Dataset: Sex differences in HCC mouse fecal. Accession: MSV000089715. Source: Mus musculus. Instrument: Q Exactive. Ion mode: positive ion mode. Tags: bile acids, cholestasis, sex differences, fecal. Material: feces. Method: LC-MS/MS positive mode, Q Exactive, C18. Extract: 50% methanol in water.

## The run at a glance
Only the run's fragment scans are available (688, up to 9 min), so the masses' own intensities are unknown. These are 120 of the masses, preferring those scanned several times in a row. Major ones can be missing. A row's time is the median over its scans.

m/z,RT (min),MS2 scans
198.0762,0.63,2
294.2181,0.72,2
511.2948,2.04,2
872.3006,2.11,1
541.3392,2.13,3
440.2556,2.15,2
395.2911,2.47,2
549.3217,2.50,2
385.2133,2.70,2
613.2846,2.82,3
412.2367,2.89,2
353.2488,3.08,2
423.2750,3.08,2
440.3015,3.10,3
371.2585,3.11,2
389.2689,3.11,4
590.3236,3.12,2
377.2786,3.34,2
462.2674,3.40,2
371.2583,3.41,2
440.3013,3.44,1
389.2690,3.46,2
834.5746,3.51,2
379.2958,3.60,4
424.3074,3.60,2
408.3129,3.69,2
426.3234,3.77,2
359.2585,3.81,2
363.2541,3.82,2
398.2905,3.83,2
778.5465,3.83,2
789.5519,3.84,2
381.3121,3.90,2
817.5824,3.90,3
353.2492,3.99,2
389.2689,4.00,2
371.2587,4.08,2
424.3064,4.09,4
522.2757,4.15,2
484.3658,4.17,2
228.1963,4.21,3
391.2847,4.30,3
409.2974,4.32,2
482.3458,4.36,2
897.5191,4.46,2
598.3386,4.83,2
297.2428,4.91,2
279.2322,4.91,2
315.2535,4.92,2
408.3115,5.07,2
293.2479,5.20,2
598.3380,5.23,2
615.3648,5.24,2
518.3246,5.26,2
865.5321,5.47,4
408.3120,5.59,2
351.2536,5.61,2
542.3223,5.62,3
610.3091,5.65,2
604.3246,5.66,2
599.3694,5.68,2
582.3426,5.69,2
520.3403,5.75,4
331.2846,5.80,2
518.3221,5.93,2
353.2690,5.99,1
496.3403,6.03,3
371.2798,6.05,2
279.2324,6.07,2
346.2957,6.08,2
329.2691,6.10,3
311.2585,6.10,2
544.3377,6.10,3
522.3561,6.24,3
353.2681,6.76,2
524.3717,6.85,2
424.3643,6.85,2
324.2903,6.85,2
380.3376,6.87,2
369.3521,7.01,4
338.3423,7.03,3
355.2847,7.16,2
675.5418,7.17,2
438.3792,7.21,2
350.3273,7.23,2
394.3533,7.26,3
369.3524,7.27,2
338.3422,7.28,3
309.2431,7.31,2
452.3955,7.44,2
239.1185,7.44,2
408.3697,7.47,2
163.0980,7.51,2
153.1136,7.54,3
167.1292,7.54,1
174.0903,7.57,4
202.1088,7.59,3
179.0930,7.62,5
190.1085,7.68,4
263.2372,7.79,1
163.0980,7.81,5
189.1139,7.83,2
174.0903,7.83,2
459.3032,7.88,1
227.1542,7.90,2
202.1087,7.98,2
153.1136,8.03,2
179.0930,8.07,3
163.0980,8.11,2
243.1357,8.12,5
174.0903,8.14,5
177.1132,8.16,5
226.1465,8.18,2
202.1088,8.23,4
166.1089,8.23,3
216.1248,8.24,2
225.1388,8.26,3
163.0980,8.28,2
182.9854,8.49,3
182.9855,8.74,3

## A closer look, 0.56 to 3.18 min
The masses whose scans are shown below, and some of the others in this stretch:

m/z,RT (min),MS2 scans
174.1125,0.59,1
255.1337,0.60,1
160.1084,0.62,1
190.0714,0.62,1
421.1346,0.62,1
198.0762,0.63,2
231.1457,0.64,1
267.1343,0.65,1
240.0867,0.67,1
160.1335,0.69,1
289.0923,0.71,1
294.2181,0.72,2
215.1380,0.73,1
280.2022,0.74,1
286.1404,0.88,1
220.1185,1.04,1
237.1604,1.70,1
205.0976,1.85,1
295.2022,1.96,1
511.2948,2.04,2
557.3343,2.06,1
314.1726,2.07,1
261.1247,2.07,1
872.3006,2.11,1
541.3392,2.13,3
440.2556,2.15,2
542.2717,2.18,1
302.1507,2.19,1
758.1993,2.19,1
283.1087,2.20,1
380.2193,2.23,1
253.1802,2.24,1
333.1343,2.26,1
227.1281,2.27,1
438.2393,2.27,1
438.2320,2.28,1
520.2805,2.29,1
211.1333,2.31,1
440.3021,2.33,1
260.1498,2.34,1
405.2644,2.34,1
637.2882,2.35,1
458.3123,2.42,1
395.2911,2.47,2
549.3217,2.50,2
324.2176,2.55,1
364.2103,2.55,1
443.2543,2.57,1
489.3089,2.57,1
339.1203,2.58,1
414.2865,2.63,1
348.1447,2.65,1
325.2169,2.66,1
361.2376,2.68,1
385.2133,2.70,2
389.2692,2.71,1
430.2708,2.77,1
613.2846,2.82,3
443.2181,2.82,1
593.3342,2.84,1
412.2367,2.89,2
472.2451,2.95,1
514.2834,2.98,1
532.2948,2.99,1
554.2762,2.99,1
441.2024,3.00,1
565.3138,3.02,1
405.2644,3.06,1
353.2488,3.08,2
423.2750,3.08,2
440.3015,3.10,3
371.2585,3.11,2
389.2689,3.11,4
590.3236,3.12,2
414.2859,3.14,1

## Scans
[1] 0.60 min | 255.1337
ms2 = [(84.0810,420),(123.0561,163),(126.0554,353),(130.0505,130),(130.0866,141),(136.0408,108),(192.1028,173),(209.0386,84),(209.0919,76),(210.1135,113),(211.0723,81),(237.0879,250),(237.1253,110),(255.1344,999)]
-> Neutral losses: CH3NO to 210.1135, C2H6O to 209.0919. Peaks explained: 126.0554 C6H8NO2+, 84.0810 C5H10N+. Ion formula probably C12H19N2O4+.
Possible structures for C12H18N2O4 [M+H]+ (probability):
  Pyridosine, Cc1cc(=O)c(O)cn1CCCCC(N)C(=O)O, p=0.10
  Furosine, NC(CCCCNCC(=O)c1ccco1)C(=O)O, p=0.05
  something else, p=0.85

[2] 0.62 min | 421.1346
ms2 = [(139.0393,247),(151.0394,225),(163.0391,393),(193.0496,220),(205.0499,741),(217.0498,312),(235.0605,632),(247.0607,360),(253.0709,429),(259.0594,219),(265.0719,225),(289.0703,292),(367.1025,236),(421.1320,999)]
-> Neutral losses: 3 H2O to 367.1025. Low-mass fragments fit 139.0393 C7H7O3+.

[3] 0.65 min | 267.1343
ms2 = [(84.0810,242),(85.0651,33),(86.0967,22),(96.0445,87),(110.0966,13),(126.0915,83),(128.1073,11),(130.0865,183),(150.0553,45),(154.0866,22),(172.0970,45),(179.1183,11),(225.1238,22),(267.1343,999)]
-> Likely formula C13H18N2O4 ([M+H]+, ion C13H19N2O4+).
Possible structures for C13H18N2O4 [M+H]+ (probability):
  CC(=O)NC(CCCCn1ccc(=O)cc1)C(=O)O (in silico), p=0.12
  CC(=O)NC(CCCC[n+]1cccc(O)c1)C(=O)[O-] (in silico), p=0.03
  something else, p=0.85

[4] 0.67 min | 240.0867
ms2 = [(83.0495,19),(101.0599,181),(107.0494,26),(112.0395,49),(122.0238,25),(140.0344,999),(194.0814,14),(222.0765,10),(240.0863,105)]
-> Assigned product ions: 140.0344 C6H6NO3+, 112.0395 C5H6NO2+, 101.0599 C5H9O2+. Likely formula C11H13NO5 ([M+H]+, ion C11H14NO5+). Likely class: Pyridines and derivatives.

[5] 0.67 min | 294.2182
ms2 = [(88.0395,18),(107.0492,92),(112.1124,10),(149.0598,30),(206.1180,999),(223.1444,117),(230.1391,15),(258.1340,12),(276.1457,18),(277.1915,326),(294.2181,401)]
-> Ion formula probably C16H28N3O2+.
Possible structures for C16H27N3O2 [M+H]+ (probability):
  NCCCCNCCCNC(=O)CCc1ccc(O)cc1 (in silico), p=0.15
  something else, p=0.85

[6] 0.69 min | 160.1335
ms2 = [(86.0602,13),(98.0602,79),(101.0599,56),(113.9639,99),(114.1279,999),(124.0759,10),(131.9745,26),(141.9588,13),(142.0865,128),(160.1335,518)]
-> Composition C8H18NO2+; not identified further.

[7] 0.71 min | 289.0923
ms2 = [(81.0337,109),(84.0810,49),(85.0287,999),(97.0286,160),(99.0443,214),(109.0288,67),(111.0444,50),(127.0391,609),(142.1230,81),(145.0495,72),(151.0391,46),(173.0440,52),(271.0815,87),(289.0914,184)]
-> Assigned ions: 127.0391 C6H7O3+, 99.0443 C5H7O2+, 97.0286 C5H5O2+, 85.0287 C4H5O2+. Composition C12H17O8+; not identified further.

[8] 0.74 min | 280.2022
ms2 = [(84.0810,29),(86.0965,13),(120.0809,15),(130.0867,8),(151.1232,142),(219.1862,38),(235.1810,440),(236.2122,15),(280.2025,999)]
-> Composition C15H26N3O2+; not identified further. Likely class: Carboxylic acids and derivatives.

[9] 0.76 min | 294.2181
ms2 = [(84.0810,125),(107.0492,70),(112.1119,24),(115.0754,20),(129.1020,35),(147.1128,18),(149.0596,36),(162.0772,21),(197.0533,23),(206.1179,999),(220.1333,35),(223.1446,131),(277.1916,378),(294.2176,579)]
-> Ion formula probably C16H28N3O2+.
Possible structures for C16H27N3O2 [M+H]+ (probability):
  NCCCCNCCCNC(=O)CCc1ccc(O)cc1 (in silico), p=0.15
  something else, p=0.85

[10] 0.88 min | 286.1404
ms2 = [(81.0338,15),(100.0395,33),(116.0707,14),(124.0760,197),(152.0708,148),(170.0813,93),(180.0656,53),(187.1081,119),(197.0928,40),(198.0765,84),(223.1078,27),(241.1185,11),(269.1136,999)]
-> Composition C12H20N3O5+; not identified further.

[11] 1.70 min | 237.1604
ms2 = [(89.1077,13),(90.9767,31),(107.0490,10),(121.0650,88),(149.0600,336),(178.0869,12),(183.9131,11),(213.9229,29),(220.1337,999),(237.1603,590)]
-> Neutral losses: NH3 to 220.1337. [M+H]+ of C13H20N2O2; best candidate, uncertain: N-(4-aminobutyl)-3-(2-hydroxyphenyl)propanamide, NCCCCNC(=O)CCc1ccccc1O.
Possible structures for C13H20N2O2 [M+H]+ (probability):
  N-(4-aminobutyl)-3-(2-hydroxyphenyl)propanamide, NCCCCNC(=O)CCc1ccccc1O, p=0.62
  N-(4-aminobutyl)-3-(4-hydroxyphenyl)propanimidic acid, NCCCCNC(=O)CCc1ccc(O)cc1, p=0.04
  something else, p=0.34

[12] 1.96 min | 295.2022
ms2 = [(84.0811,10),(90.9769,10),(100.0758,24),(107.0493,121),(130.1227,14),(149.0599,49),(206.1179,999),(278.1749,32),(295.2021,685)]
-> Fragments: 206.1179 C12H16NO2+, 149.0599 C9H9O2+, 107.0493 C7H7O+. Likely formula C16H26N2O3 ([M+H]+, ion C16H27N2O3+).
Possible structures for C16H26N2O3 [M+H]+ (probability):
  O=C(CCc1ccc(O)cc1)NCCCNCCCCO (in silico), p=0.20
  something else, p=0.80

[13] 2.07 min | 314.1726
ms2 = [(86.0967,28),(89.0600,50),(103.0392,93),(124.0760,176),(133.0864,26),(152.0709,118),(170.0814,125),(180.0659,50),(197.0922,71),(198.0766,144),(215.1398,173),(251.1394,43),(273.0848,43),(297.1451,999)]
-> Neutral losses: NH3 to 297.1451. Likely formula C14H23N3O5 ([M+H]+, ion C14H24N3O5+).
Possible structures for C14H23N3O5 [M+H]+ (probability):
  CC(C)C(NC(=O)C1CCCN1C(=O)CCC(N)=O)C(=O)O (in silico), p=0.16
  something else, p=0.84

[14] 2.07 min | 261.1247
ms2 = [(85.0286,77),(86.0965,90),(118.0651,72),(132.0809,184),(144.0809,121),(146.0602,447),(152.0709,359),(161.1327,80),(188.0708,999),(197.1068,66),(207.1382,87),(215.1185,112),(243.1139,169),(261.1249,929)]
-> Neutral losses: H2O to 243.1139, CH2O2 to 215.1185, C5H7NO3 to 132.0809. Low-mass fragments fit 161.1327 C12H17+, 152.0709 C8H10NO2+, 144.0809 C10H10N+, 132.0809 C9H10N+, 86.0965 C5H12N+. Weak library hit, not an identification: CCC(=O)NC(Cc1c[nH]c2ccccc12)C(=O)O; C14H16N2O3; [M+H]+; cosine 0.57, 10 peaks. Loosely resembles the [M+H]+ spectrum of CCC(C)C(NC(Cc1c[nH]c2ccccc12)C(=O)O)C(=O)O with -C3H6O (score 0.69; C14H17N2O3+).

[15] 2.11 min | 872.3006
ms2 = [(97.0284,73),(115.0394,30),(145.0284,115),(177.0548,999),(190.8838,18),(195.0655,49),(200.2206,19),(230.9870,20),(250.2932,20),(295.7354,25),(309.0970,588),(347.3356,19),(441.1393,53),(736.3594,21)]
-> Assigned product ions: 309.0970 C15H17O7+, 177.0548 C10H9O3+. Likely formula C35H50O24 ([M+NH4]+, ion C35H54NO24+). Likely class: Cinnamic acids and derivatives.

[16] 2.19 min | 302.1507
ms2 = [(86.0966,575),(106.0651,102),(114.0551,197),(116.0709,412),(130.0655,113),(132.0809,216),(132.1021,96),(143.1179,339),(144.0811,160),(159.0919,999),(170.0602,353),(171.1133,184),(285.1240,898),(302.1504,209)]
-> Neutral losses: NH3 to 285.1240. Assigned ions: 285.1240 C16H17N2O3+, 159.0919 C10H11N2+, 86.0966 C5H12N+. Likely trp-pro, NC(Cc1c[nH]c2ccccc12)C(=O)N1CCCC1C(=O)O or a close isomer (C16H19N3O3, [M+H]+).

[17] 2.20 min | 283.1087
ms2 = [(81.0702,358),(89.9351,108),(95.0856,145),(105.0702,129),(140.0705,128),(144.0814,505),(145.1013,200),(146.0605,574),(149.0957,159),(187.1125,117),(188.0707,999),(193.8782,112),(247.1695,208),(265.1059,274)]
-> Low-mass fragments fit 145.1013 C11H13+, 144.0814 C10H10N+, 105.0702 C8H9+, 95.0856 C7H11+, 81.0702 C6H9+. Formula candidates: C16H15N2O3+ 0.45.

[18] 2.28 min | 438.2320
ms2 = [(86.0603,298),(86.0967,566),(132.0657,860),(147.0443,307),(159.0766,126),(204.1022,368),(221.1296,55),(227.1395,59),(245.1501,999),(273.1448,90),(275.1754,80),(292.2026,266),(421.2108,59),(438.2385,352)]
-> Low-mass fragments fit 159.0766 C6H11N2O3+, 132.0657 C5H10NO3+, 86.0967 C5H12N+, 86.0603 C4H8NO+. Commonly read as 86.0967 (leucine or isoleucine immonium), though other structures fit.

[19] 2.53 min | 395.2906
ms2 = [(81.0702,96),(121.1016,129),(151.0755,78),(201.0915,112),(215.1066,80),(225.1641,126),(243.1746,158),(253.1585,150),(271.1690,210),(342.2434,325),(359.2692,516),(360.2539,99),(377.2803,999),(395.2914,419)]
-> Likely formula C22H38N2O4 ([M+H]+, ion C22H39N2O4+).

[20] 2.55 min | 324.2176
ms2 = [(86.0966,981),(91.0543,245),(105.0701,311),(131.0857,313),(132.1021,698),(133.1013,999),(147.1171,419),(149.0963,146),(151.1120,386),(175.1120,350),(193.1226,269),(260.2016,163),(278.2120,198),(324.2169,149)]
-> JA-L-Ile, CCC=CCC1C(=O)CCC1CC(=O)NC(C(=O)O)C(C)CC or a close isomer (C18H29NO4, [M+H]+).

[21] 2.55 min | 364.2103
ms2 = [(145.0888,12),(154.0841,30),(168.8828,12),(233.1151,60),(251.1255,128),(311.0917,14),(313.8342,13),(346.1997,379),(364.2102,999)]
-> Neutral losses: H2O to 346.1997. Fragment formulas: 346.1997 C18H29NNaO4+, 251.1255 C12H20NaO4+, 233.1151 C12H18NaO3+. Likely formula C18H31NO5 ([M+Na]+, ion C18H31NNaO5+).

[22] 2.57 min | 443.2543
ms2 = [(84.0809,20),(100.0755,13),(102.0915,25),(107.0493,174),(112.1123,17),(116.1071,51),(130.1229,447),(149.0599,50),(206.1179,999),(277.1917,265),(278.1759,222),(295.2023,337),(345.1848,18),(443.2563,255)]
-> Likely formula C25H34N2O5 ([M+H]+, ion C25H35N2O5+).
Possible structures for C25H34N2O5 [M+H]+ (probability):
  O=C(CCc1ccc(O)cc1)NCCCN(CCCCO)C(=O)CCc1ccc(O)cc1 (in silico), p=0.18
  something else, p=0.82

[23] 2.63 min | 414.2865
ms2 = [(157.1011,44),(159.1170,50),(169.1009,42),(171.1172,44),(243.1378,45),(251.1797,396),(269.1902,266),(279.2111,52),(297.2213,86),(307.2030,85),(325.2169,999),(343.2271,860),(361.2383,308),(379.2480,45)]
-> Likely formula C22H36O6 ([M+NH4]+, ion C22H40NO6+).

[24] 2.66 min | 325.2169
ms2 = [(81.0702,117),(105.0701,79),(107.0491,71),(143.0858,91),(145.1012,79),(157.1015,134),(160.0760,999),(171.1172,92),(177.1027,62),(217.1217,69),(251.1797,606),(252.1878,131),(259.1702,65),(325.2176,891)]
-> Composition C22H29O2+; not identified further.

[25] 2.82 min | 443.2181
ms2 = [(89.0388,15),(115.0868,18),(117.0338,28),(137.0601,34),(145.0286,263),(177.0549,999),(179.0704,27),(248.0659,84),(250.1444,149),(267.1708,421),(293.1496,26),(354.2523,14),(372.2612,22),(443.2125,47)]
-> Peaks explained: 267.1708 C14H23N2O3+, 250.1444 C14H20NO3+, 177.0549 C10H9O3+, 145.0286 C9H5O2+. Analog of Diferuloyl putrescine (COc1cc(C=CC(=O)NCCCCNC(=O)C=Cc2ccc(O)c(OC)c2)ccc1O); mass difference +2.0157, +H2. That gives C24H30N2O6 ([M+H]+). Probably two more hydrogens (a reduced form); the site is not known. Treat the relationship as a lead only.

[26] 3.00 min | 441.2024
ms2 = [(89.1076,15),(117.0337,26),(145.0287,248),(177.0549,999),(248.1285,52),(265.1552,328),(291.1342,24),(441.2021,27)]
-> Losses: C10H8O3 (a feruloyl unit) to 265.1552. Characteristic ions: 177.0549 feruloyl acylium. C24H28N2O6, seen as [M+H]+. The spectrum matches Diferuloyl putrescine, COc1cc(C=CC(=O)NCCCCNC(=O)C=Cc2ccc(O)c(OC)c2)ccc1O (MSI level 2).

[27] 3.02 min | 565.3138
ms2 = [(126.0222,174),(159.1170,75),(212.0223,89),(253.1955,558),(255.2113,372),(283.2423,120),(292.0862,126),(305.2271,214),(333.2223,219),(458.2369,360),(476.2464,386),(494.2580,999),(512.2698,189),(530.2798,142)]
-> Low-mass fragments fit 159.1170 C12H15+.

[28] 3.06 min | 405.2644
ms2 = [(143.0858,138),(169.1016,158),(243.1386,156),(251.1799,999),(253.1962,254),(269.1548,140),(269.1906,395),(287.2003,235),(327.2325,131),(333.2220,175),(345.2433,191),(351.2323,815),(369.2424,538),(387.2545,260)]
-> Neutral losses: H2O to 387.2545, 2 H2O to 369.2424, 3 H2O to 351.2323, C2H4O2 to 345.2433. Fragment formulas: 387.2545 C24H35O4+, 369.2424 C24H33O3+, 351.2323 C24H31O2+, 269.1906 C19H25O+. Composition C24H37O5+; not identified further.

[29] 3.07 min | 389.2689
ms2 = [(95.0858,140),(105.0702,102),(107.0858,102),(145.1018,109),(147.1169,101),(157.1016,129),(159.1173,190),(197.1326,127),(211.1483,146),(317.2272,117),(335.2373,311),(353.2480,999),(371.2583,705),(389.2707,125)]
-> Composition C24H37O4+; not identified further.

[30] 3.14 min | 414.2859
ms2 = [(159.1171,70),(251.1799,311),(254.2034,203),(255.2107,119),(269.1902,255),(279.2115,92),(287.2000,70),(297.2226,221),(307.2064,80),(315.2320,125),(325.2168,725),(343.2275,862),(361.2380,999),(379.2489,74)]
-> Fragments: 361.2380 C22H33O4+, 343.2275 C22H31O3+. Likely formula C22H36O6 ([M+NH4]+, ion C22H40NO6+). Likely class: Steroids and steroid derivatives.

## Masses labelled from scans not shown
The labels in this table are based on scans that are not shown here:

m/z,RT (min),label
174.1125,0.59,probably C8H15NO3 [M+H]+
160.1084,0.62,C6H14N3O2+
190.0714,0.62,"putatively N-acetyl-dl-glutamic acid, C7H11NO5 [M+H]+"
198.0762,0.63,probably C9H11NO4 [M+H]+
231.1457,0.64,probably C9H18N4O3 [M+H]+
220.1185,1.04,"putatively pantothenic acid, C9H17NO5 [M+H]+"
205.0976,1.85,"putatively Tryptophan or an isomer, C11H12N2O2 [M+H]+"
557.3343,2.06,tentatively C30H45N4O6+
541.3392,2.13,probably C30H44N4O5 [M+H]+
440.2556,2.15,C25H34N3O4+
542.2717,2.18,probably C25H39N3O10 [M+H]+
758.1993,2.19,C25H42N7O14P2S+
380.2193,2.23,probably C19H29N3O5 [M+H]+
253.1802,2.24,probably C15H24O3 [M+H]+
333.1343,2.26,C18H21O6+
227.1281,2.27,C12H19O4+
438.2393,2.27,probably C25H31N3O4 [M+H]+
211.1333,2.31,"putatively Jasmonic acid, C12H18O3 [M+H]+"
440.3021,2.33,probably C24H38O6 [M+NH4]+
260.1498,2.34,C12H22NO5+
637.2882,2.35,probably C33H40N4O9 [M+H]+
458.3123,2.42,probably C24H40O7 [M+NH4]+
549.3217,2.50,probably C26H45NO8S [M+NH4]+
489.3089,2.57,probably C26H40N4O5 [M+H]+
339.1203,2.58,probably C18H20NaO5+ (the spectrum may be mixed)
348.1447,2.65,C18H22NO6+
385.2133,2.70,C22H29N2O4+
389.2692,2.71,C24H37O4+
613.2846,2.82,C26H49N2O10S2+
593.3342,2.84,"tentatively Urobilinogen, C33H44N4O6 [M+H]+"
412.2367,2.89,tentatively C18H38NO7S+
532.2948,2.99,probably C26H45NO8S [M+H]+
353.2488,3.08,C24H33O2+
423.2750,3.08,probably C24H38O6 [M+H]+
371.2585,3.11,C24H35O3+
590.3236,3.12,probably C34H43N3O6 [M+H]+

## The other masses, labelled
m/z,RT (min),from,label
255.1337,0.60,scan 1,tentatively C12H19N2O4+
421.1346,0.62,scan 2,unlabelled
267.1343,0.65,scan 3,probably C13H18N2O4 [M+H]+
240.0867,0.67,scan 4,probably C11H13NO5 [M+H]+
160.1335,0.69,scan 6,C8H18NO2+
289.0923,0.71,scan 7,C12H17O8+
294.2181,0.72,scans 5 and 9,tentatively C16H28N3O2+
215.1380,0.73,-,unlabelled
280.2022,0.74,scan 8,C15H26N3O2+
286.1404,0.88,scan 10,C12H20N3O5+
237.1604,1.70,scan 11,"tentatively N-(4-aminobutyl)-3-(2-hydroxyphenyl)propanamide, C13H20N2O2 [M+H]+"
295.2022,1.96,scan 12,probably C16H26N2O3 [M+H]+
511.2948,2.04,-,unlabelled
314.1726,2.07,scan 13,probably C14H23N3O5 [M+H]+
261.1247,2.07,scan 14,unlabelled
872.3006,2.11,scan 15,probably C35H50O24 [M+NH4]+
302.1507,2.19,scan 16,"likely trp-pro or an isomer, C16H19N3O3 [M+H]+"
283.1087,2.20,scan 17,unlabelled
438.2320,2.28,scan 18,unlabelled
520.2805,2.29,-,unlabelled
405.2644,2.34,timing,probably [M+H-H2O]+ of the molecule that gives 440.3021 (C24H38O6)
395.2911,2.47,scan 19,probably C22H38N2O4 [M+H]+
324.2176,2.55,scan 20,"JA-L-Ile or an isomer, C18H29NO4 [M+H]+"
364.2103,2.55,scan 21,probably C18H31NO5 [M+Na]+
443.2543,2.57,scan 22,probably C25H34N2O5 [M+H]+
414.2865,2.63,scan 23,probably C22H36O6 [M+NH4]+
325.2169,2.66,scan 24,probably C22H29O2+
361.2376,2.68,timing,probably [M+H-2H2O]+ of the molecule that gives 414.2865 (C22H36O6)
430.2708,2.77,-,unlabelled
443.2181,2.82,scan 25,probably C24H30N2O6 [M+H]+
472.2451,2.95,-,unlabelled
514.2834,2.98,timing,probably [M+H-H2O]+ of the molecule that gives 532.2948 (C26H45NO8S)
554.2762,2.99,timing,probably [M+Na]+ of the molecule that gives 532.2948 (C26H45NO8S)
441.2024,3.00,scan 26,"putatively Diferuloyl putrescine, C24H28N2O6 [M+H]+"
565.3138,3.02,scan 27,unlabelled
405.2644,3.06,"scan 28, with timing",probably [M+H-H2O]+ of the molecule that gives 423.2750 (C24H38O6)
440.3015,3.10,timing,probably [M+NH4]+ of the molecule that gives 423.2750 (C24H38O6)
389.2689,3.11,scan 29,C24H37O4+
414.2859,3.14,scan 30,probably C22H36O6 [M+NH4]+

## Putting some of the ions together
- At 2.33 min, 2 masses probably come from one molecule, C24H38O6: 440.3021 [M+NH4]+ and 405.2644 [M+H-H2O]+.
- At 2.63 min, 2 masses probably come from one molecule, C22H36O6: 414.2865 [M+NH4]+ and 361.2376 [M+H-2H2O]+.
- At 2.99 min, 3 masses probably come from one molecule, C26H45NO8S: 532.2948 [M+H]+, 554.2762 [M+Na]+ and 514.2834 [M+H-H2O]+.
- At 3.08 min, 3 masses probably come from one molecule, C24H38O6: 423.2750 [M+H]+, 440.3015 [M+NH4]+ and 405.2644 [M+H-H2O]+.